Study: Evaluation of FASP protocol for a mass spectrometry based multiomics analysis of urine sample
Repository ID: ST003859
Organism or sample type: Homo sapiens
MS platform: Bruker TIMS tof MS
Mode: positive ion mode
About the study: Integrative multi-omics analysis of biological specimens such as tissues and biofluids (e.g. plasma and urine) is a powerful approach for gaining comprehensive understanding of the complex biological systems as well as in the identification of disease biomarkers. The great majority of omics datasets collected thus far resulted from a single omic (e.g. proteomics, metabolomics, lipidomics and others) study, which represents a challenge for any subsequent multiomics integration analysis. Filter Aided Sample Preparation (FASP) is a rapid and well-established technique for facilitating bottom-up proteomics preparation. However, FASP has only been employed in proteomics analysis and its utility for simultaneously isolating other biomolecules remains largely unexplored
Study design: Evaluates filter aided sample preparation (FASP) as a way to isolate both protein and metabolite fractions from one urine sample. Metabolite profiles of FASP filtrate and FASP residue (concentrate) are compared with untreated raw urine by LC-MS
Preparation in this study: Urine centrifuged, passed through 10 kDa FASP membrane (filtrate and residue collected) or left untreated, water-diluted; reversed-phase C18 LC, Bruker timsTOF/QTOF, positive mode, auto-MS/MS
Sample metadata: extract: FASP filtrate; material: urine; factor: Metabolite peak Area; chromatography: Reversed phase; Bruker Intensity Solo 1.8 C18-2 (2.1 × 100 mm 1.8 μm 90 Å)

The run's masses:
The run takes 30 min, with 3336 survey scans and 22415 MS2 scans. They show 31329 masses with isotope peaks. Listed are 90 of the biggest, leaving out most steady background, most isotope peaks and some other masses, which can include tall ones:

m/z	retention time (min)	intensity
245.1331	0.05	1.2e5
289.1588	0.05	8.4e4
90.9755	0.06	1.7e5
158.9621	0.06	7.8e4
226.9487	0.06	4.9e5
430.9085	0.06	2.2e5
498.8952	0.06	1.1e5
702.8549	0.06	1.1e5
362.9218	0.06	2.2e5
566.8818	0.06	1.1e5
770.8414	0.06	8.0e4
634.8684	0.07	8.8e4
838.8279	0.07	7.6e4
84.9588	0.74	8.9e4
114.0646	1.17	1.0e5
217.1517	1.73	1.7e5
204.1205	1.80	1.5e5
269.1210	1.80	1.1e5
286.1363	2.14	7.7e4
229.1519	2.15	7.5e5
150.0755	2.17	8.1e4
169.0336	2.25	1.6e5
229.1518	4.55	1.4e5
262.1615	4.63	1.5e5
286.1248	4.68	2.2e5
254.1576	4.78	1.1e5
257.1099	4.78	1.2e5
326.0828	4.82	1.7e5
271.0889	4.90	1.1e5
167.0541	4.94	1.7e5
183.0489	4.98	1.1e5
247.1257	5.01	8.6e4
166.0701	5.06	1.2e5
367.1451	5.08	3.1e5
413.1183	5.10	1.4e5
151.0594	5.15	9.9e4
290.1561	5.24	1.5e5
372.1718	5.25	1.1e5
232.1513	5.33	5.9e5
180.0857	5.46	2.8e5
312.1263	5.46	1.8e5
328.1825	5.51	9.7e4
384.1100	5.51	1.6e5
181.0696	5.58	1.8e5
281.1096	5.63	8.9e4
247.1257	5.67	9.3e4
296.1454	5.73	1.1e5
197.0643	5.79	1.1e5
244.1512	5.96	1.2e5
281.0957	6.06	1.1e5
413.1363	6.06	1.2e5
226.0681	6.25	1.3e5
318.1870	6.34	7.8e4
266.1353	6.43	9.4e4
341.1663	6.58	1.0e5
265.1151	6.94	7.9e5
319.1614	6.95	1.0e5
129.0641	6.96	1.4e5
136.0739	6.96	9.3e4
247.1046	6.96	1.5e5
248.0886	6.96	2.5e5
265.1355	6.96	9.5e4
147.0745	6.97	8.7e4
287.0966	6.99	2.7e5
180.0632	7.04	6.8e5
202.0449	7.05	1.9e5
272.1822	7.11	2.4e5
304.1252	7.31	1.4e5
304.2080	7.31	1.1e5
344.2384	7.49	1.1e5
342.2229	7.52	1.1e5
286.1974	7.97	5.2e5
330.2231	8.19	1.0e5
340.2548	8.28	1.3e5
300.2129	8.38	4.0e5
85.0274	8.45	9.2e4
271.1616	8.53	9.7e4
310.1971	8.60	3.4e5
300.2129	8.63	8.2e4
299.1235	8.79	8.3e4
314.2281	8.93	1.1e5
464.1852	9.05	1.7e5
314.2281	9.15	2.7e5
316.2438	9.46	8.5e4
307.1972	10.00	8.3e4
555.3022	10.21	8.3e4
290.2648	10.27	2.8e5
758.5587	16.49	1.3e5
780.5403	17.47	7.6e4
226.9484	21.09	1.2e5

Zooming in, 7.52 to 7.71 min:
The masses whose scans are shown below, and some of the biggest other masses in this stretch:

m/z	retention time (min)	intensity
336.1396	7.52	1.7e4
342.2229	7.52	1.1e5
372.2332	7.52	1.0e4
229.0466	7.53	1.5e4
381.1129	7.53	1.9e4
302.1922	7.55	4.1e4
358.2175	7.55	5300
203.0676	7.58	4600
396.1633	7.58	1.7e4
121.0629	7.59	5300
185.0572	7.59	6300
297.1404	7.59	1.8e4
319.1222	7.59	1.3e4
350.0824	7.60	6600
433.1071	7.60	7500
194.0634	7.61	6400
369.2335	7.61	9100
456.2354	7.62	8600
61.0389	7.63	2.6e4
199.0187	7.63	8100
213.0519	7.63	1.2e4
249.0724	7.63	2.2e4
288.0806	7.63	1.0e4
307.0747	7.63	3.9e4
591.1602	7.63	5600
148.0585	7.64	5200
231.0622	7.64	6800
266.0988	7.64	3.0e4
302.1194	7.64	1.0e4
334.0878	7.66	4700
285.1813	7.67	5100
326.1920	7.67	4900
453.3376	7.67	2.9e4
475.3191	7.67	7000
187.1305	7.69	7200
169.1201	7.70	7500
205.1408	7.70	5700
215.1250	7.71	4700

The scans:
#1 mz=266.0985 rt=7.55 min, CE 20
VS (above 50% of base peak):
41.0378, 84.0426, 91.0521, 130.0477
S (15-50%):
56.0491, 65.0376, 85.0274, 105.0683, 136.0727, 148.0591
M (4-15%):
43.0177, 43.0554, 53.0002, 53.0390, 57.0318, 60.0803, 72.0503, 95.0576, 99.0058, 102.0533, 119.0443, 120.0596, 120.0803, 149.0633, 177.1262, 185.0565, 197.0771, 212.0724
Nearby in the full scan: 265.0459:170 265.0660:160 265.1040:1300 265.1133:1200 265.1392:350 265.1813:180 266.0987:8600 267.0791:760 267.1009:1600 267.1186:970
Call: [M+H]+ of C13H15NO5; a weak lead is N-Phenylacetylglutamic acid, O=C(O)CCC(NC(=O)Cc1ccccc1)C(=O)O or something close to it. Class: Carboxylic acids and derivatives.
Peak assignments: m/z 41.0378 C3H5+ | m/z 43.0177 C2H3O+ | m/z 43.0554 C3H7+ | m/z 53.0002 C3HO+ | m/z 53.0390 C4H5+ | m/z 56.0491 C3H6N+ | m/z 57.0318 C3H5O+ | m/z 60.0803 C3H10N+ | m/z 65.0376 C5H5+ | m/z 84.0426 C4H6NO+ (C9H10O4 lost) | m/z 85.0274 C4H5O2+ (C9H11NO3 lost) | m/z 91.0521 C7H7+ (C6H9NO5 lost) | m/z 99.0058 C4H3O3+ (C9H13NO2 lost) | m/z 102.0533 C4H8NO2+ (C9H8O3 lost) | m/z 105.0683 C8H9+ (C5H7NO5 lost) | m/z 120.0803 C8H10N+ (C5H6O5 lost) | m/z 130.0477 C5H8NO3+ (C8H8O2 lost) | m/z 148.0591 C5H10NO4+ (C8H6O lost)
Chance of each structure for C13H15NO5 [M+H]+: 36% N-Phenylacetylglutamic acid, O=C(O)CCC(NC(=O)Cc1ccccc1)C(=O)O | 64% not listed

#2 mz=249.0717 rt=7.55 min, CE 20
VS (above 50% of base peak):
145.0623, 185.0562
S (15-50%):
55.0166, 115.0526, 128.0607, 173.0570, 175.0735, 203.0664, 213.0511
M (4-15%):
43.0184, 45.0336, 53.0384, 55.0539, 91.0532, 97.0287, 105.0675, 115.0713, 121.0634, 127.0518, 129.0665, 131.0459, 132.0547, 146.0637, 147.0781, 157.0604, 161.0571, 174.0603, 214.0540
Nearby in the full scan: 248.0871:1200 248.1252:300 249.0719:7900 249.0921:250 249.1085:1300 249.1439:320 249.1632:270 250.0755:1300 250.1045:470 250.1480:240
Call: Ion C13H13O5+, likely [M+H]+ of C13H12O5; structure open.
Peak assignments: m/z 43.0184 C2H3O+ | m/z 45.0336 C2H5O+ | m/z 53.0384 C4H5+ (C9H8O5 lost) | m/z 55.0166 C3H3O+ (C10H10O4 lost) | m/z 55.0539 C4H7+ (C9H6O5 lost) | m/z 91.0532 C7H7+ (C6H6O5 lost) | m/z 97.0287 C5H5O2+ (C8H8O3 lost) | m/z 105.0675 C8H9+ (C5H4O5 lost) | m/z 115.0526 C9H7+ (C4H6O5 lost) | m/z 121.0634 C8H9O+ (C5H4O4 lost) | m/z 127.0518 C10H7+ (C3H6O5 lost) | m/z 145.0623 C10H9O+ (C3H4O4 lost) | m/z 147.0781 C10H11O+ (C3H2O4 lost) | m/z 161.0571 C10H9O2+ (C3H4O3 lost) | m/z 173.0570 C11H9O2+ (C2H4O3 lost) | m/z 175.0735 C11H11O2+ (C2H2O3 lost) | m/z 213.0511 C13H9O3+ (2 H2O lost)
Chance of each structure for C13H12O5 [M+H]+: 24% O=C1OCC2C1Cc1cc3c(cc1C2O)OCO3 | 9% O=C1OCC2C1COC2c1ccc2c(c1)OCO2 | 4% O=C1OCC2Cc3c(cc4c(c3O)OCO4)CC12 | 63% not listed

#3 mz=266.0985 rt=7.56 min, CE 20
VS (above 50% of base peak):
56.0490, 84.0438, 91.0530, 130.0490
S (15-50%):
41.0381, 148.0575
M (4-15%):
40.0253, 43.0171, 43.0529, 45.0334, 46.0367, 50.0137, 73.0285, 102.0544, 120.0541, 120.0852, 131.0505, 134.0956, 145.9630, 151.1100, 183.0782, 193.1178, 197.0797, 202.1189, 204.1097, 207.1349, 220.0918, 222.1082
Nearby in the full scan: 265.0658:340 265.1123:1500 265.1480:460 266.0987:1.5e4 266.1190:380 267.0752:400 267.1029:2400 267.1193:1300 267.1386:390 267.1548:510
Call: [M+H]+ of C13H15NO5; a weak lead is N-Phenylacetylglutamic acid, O=C(O)CCC(NC(=O)Cc1ccccc1)C(=O)O or something close to it. Class: Carboxylic acids and derivatives.
Peak assignments: m/z 41.0381 C3H5+ | m/z 43.0171 C2H3O+ | m/z 43.0529 C3H7+ | m/z 45.0334 C2H5O+ | m/z 56.0490 C3H6N+ | m/z 73.0285 C3H5O2+ (C10H11NO3 lost) | m/z 84.0438 C4H6NO+ (C9H10O4 lost) | m/z 91.0530 C7H7+ (C6H9NO5 lost) | m/z 102.0544 C4H8NO2+ (C9H8O3 lost) | m/z 130.0490 C5H8NO3+ (C8H8O2 lost) | m/z 134.0956 C9H12N+ (C4H4O5 lost) | m/z 151.1100 C10H15O+ (C3HNO4 lost) | m/z 197.0797 C10H13O4+ (C3H3NO lost)
Chance of each structure for C13H15NO5 [M+H]+: 37% N-Phenylacetylglutamic acid, O=C(O)CCC(NC(=O)Cc1ccccc1)C(=O)O | 63% not listed

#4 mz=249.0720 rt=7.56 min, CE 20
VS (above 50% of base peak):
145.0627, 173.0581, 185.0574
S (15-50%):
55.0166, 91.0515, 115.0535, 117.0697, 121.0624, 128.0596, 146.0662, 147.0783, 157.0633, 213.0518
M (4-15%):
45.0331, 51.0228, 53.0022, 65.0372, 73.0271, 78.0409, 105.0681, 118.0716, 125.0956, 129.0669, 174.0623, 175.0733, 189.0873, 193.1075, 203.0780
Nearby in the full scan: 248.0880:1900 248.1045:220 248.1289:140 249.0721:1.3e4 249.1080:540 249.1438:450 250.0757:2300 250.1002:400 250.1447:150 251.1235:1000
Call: Ion C13H13O5+, likely [M+H]+ of C13H12O5; structure open.
Peak assignments: m/z 45.0331 C2H5O+ | m/z 51.0228 C4H3+ (C9H10O5 lost) | m/z 53.0022 C3HO+ (C10H12O4 lost) | m/z 55.0166 C3H3O+ (C10H10O4 lost) | m/z 65.0372 C5H5+ (C8H8O5 lost) | m/z 73.0271 C3H5O2+ (C10H8O3 lost) | m/z 105.0681 C8H9+ (C5H4O5 lost) | m/z 115.0535 C9H7+ (C4H6O5 lost) | m/z 117.0697 C9H9+ (C4H4O5 lost) | m/z 121.0624 C8H9O+ (C5H4O4 lost) | m/z 145.0627 C10H9O+ (C3H4O4 lost) | m/z 147.0783 C10H11O+ (C3H2O4 lost) | m/z 157.0633 C11H9O+ (C2H4O4 lost) | m/z 173.0581 C11H9O2+ (C2H4O3 lost) | m/z 175.0733 C11H11O2+ (C2H2O3 lost) | m/z 185.0574 C12H9O2+ (CH2O2 + H2O lost) | m/z 213.0518 C13H9O3+ (2 H2O lost)

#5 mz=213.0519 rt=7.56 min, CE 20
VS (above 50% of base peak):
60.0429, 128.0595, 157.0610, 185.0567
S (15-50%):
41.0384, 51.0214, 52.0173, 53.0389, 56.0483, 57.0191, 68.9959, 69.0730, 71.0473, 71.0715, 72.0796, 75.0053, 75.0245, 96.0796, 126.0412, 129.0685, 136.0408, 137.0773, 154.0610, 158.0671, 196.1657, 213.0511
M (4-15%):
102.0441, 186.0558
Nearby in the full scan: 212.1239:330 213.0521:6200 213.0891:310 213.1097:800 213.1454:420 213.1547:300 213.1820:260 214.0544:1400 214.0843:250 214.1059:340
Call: Elutes with scan 2, which has this ion among its fragments, so it may be a piece formed before the scan. Going by this scan only: Ion formula C13H9O3+; adduct and structure open. A better scan would help confirm this. Much of the strong signal is not assigned to this ion.

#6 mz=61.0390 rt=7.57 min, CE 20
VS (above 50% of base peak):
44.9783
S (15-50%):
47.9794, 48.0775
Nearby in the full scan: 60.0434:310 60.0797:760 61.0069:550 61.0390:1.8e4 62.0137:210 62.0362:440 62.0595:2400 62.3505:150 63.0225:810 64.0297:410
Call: Best ion formula, uncertain: CH5N2O+. Much of the strong signal is not assigned to this ion.

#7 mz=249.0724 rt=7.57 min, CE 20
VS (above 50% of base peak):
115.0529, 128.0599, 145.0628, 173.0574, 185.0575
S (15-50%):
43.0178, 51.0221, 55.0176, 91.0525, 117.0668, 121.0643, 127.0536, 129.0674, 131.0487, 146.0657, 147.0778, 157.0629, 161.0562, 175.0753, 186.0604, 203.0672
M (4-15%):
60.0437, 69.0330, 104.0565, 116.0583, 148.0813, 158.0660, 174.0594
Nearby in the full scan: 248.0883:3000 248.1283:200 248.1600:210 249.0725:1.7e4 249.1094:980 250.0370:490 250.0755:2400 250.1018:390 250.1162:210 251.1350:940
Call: Ion C13H13O5+, likely [M+H]+ of C13H12O5; structure open.
Peak assignments: m/z 43.0178 C2H3O+ | m/z 51.0221 C4H3+ (C9H10O5 lost) | m/z 55.0176 C3H3O+ (C10H10O4 lost) | m/z 69.0330 C4H5O+ (C9H8O4 lost) | m/z 91.0525 C7H7+ (C6H6O5 lost) | m/z 115.0529 C9H7+ (C4H6O5 lost) | m/z 121.0643 C8H9O+ (C5H4O4 lost) | m/z 127.0536 C10H7+ (C3H6O5 lost) | m/z 129.0674 C10H9+ (C3H4O5 lost) | m/z 131.0487 C9H7O+ (C4H6O4 lost) | m/z 145.0628 C10H9O+ (C3H4O4 lost) | m/z 147.0778 C10H11O+ (C3H2O4 lost) | m/z 157.0629 C11H9O+ (C2H4O4 lost) | m/z 173.0574 C11H9O2+ (C2H4O3 lost) | m/z 175.0753 C11H11O2+ (C2H2O3 lost) | m/z 185.0575 C12H9O2+ (CH2O2 + H2O lost) | m/z 203.0672 C12H11O3+ (CH2O2 lost)
Chance of each structure for C13H12O5 [M+H]+: 24% O=C1OCC2C1Cc1cc3c(cc1C2O)OCO3 | 9% O=C1OCC2C1COC2c1ccc2c(c1)OCO2 | 4% O=C1OCC2Cc3c(cc4c(c3O)OCO4)CC12 | 63% not listed

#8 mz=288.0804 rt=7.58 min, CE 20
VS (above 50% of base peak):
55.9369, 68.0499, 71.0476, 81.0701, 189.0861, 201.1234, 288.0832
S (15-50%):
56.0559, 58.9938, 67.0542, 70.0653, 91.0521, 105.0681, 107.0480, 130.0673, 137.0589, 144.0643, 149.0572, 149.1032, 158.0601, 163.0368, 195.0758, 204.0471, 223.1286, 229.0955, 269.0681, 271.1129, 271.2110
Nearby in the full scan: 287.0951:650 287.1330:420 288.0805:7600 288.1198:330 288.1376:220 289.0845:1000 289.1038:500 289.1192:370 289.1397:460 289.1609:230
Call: Appears at about the same time as scan 1, and the two masses fit one molecule, C13H15NO5, as [M+H]+ there and [M+Na]+ here. The ion is then C13H15NNaO5+.
Peak assignments: m/z 67.0542 C5H7+ | m/z 68.0499 C4H6N+ | m/z 70.0653 C4H8N+ | m/z 71.0476 C4H7O+ | m/z 81.0701 C6H9+ | m/z 137.0589 C8H9O2+ (C5H6NNaO3 lost) | m/z 158.0601 C10H8NO+ (C3H7NaO4 lost) | m/z 189.0861 C10H14NaO2+ (C3HNO3 lost) | m/z 195.0758 C12H12NaO+ (CH3NO4 lost) | m/z 288.0832 precursor

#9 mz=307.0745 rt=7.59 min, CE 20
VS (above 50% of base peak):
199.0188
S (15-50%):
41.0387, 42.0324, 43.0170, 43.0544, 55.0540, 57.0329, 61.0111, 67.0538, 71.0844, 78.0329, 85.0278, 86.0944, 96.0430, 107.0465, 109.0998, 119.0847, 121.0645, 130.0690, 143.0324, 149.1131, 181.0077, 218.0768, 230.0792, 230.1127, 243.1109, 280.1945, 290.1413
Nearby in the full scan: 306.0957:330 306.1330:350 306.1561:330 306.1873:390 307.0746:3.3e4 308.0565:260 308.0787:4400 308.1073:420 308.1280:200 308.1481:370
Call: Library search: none. Formula candidates: C10H15N2O9+ 0.42; C14H15N2O4S+ 0.11. By mass alone: 86.0944 C5H12N+, 71.0844 C5H11+, 57.0329 C3H5O+, 55.0540 C4H7+, 43.0544 C3H7+, 43.0170 C2H3O+, 42.0324 C2H4N+, 41.0387 C3H5+. Often a marker: 86.0944 (leucine or isoleucine immonium); isomers are possible.

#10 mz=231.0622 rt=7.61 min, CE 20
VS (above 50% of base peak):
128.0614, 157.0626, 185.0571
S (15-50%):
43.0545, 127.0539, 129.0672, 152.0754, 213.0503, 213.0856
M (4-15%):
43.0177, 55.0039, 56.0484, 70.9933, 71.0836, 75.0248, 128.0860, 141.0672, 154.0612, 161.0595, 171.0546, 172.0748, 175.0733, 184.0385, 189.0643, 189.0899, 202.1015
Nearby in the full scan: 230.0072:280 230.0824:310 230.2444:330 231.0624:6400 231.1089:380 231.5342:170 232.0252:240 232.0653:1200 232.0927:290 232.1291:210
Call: Best ion formula, uncertain: C13H11O4+.
Peak assignments: m/z 43.0177 C2H3O+ (C11H8O3 lost) | m/z 127.0539 C10H7+ (C3H4O4 lost) | m/z 141.0672 C11H9+ (C2H2O4 lost) | m/z 157.0626 C11H9O+ (C2H2O3 lost) | m/z 161.0595 C10H9O2+ (C3H2O2 lost) | m/z 175.0733 C11H11O2+ (C2O2 lost) | m/z 185.0571 C12H9O2+ (CH2O2 lost)
Chance of each structure for C13H10O4 [M+H]+: 6% Nocardione A, CC1CC2=C(O1)c1cccc(O)c1C(=O)C2=O | 5% CC1COC2=C1C(=O)C(=O)c1c(O)cccc12 | 89% not listed

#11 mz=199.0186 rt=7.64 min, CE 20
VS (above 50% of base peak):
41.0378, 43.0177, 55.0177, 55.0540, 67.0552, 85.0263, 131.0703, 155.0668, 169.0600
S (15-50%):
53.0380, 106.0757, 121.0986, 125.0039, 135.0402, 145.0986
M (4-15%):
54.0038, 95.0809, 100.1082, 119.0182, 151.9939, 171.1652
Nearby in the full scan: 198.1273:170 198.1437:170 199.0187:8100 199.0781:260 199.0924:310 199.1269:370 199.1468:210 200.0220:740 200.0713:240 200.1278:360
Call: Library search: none. No confident formula. By mass alone: 67.0552 C5H7+, 55.0177 C3H3O+, 43.0177 C2H3O+, 41.0378 C3H5+.

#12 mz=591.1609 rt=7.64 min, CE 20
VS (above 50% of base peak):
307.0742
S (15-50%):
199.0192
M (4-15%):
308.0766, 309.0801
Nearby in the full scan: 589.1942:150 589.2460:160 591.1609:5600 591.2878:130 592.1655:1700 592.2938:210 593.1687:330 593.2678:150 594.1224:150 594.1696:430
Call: Best ion formula, uncertain: C26H32NaO14+.

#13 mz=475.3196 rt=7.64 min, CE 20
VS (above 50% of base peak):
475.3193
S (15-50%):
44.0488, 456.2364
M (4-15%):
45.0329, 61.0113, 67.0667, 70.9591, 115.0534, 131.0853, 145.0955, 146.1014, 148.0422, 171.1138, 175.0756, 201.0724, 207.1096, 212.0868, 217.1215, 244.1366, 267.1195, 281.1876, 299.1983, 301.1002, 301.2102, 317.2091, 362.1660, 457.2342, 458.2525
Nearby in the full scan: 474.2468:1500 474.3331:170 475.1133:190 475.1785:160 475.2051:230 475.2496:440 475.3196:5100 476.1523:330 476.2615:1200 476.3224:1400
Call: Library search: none. No confident formula. By mass alone: 45.0329 C2H5O+, 44.0488 C2H6N+.

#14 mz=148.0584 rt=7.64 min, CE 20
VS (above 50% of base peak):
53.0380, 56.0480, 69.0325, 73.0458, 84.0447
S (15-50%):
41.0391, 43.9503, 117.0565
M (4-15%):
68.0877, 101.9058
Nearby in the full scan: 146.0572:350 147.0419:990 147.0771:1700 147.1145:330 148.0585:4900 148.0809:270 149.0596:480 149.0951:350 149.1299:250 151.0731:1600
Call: Appears at about the same time as scan 1, which has this ion among its fragments, so it may be a piece broken off in the ion source. Going by this scan only: [M+H]+ of C5H9NO4; best candidate, uncertain: glutamic acid, NC(CCC(=O)O)C(=O)O.
Peak assignments: m/z 41.0391 C3H5+ (C2H5NO4 lost) | m/z 53.0380 C4H5+ (CH5NO4 lost) | m/z 56.0480 C3H6N+ (C2H4O4 lost) | m/z 69.0325 C4H5O+ (CH5NO3 lost) | m/z 84.0447 C4H6NO+ (CH2O2 + H2O lost)
Chance of each structure for C5H9NO4 [M+H]+: 52% glutamic acid, NC(CCC(=O)O)C(=O)O | 48% not listed

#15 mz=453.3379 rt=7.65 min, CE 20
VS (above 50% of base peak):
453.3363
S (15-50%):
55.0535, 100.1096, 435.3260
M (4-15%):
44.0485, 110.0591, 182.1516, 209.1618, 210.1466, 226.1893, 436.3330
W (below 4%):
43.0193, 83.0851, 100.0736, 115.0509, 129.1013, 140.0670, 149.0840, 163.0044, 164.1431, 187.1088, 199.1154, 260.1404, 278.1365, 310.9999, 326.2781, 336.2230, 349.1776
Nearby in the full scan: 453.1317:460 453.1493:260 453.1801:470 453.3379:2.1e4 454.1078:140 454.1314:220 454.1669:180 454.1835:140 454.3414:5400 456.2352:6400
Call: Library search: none. No confident formula. Neutral losses: H2O to 435.3260. By mass alone: 164.1431 C11H18N+, 83.0851 C6H11+, 55.0535 C4H7+, 44.0485 C2H6N+, 43.0193 C2H3O+.

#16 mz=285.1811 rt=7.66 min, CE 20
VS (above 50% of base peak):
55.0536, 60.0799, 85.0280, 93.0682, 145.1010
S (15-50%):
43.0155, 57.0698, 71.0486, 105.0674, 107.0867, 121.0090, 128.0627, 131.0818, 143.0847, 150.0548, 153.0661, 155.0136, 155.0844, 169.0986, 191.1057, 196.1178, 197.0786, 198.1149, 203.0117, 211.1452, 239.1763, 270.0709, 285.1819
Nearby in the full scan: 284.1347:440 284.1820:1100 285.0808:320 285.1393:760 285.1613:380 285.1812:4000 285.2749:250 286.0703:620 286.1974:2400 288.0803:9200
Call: Best ion formula, uncertain: C19H25O2+. A better scan would help confirm this.
Peak assignments: m/z 55.0536 C4H7+ | m/z 57.0698 C4H9+ | m/z 71.0486 C4H7O+ | m/z 85.0280 C4H5O2+ | m/z 93.0682 C7H9+ (C12H16O2 lost) | m/z 105.0674 C8H9+ (C11H16O2 lost) | m/z 107.0867 C8H11+ (C11H14O2 lost) | m/z 143.0847 C11H11+ (C8H14O2 lost) | m/z 145.1010 C11H13+ (C8H12O2 lost) | m/z 155.0844 C12H11+ (C7H14O2 lost) | m/z 169.0986 C13H13+ (C6H12O2 lost) | m/z 191.1057 C12H15O2+ (C7H10 lost) | m/z 211.1452 C16H19+ (C3H6O2 lost) | m/z 239.1763 C18H23+ (CH2O2 lost) | m/z 285.1819 precursor

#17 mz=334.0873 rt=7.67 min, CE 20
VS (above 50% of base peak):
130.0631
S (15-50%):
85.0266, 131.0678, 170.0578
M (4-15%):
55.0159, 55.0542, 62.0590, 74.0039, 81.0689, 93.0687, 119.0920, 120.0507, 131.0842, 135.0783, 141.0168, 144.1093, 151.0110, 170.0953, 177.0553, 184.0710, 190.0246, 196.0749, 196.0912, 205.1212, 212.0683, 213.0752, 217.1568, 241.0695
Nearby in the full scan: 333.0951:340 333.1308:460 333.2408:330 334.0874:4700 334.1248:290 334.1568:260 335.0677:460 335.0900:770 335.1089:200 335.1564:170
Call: Best ion formula, uncertain: C14H17NNaO7+. Another ion of the same compound would help confirm this.
Peak assignments: m/z 55.0542 C4H7+ | m/z 62.0590 C2H8NO+ | m/z 170.0953 C12H12N+ (C2H5NaO7 lost) | m/z 177.0553 C10H9O3+ (C4H8NNaO4 lost) | m/z 184.0710 C10H11NNaO+ (C4H6O6 lost) | m/z 196.0749 C13H10NO+ | m/z 213.0752 C10H13O5+ (C4H4NNaO2 lost)

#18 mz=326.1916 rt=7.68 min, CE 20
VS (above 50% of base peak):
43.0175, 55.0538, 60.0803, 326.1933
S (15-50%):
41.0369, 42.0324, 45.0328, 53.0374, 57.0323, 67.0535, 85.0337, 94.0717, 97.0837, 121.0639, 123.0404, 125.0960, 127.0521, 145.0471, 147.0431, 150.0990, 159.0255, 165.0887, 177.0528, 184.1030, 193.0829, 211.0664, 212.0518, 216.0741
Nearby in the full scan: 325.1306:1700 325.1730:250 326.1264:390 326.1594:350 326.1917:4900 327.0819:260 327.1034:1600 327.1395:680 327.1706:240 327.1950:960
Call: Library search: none. No confident formula. By mass alone: 60.0803 C3H10N+, 57.0323 C3H5O+, 55.0538 C4H7+, 45.0328 C2H5O+, 43.0175 C2H3O+, 42.0324 C2H4N+, 41.0369 C3H5+.

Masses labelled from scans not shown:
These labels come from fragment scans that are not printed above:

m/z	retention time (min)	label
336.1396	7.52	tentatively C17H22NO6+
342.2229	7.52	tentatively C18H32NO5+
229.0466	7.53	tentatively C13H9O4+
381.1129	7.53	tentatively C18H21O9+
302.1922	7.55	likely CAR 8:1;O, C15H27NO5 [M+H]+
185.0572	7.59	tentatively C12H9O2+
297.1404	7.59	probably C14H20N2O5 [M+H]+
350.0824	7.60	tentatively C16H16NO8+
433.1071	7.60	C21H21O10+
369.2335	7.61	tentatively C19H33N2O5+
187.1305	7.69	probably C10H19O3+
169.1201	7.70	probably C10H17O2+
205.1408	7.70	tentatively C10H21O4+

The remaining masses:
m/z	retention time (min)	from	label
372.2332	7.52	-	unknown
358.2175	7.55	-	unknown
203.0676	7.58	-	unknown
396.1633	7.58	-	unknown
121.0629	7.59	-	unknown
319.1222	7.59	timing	probably [M+Na]+ of the molecule that gives 297.1404 (C14H20N2O5)
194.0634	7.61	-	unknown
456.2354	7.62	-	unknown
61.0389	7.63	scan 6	tentatively CH5N2O+ (the spectrum may be mixed)
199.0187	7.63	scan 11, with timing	probably an in-source fragment of the molecule that gives 591.1602 (tentatively C26H32NaO14+)
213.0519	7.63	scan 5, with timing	C13H9O3+, probably an in-source fragment of the molecule that gives 249.0724 (C13H12O5)
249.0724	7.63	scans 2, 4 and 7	probably C13H12O5 [M+H]+
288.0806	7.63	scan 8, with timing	probably [M+Na]+ of the molecule that gives 266.0988 (tentatively N-Phenylacetylglutamic acid or an isomer)
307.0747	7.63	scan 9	unknown
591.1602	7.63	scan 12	tentatively C26H32NaO14+
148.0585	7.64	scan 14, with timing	tentatively glutamic acid, C5H9NO4 [M+H]+, though it may just be an in-source fragment of the molecule that gives 266.0988 (tentatively N-Phenylacetylglutamic acid or an isomer)
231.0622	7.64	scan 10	tentatively C13H11O4+
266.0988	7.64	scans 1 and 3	tentatively N-Phenylacetylglutamic acid or an isomer, C13H15NO5 [M+H]+
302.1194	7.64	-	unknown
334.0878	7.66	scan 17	tentatively C14H17NNaO7+
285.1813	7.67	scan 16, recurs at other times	tentatively C19H25O2+ (perhaps background, or a peak's tail)
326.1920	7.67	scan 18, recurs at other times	unknown (perhaps background, or a peak's tail)
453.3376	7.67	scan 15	unknown
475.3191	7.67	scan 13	unknown
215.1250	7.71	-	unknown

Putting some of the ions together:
- At 7.59 min, 2 masses probably come from one molecule, C14H20N2O5: 297.1404 [M+H]+ and 319.1222 [M+Na]+.
- At 7.63 min, 2 masses probably come from one molecule, C13H12O5: 249.0724 [M+H]+ and 213.0519 fragment.
- At 7.64 min, 2 masses probably come from one molecule, tentatively N-Phenylacetylglutamic acid or an isomer (C13H15NO5): 266.0988 [M+H]+ and 288.0806 [M+Na]+.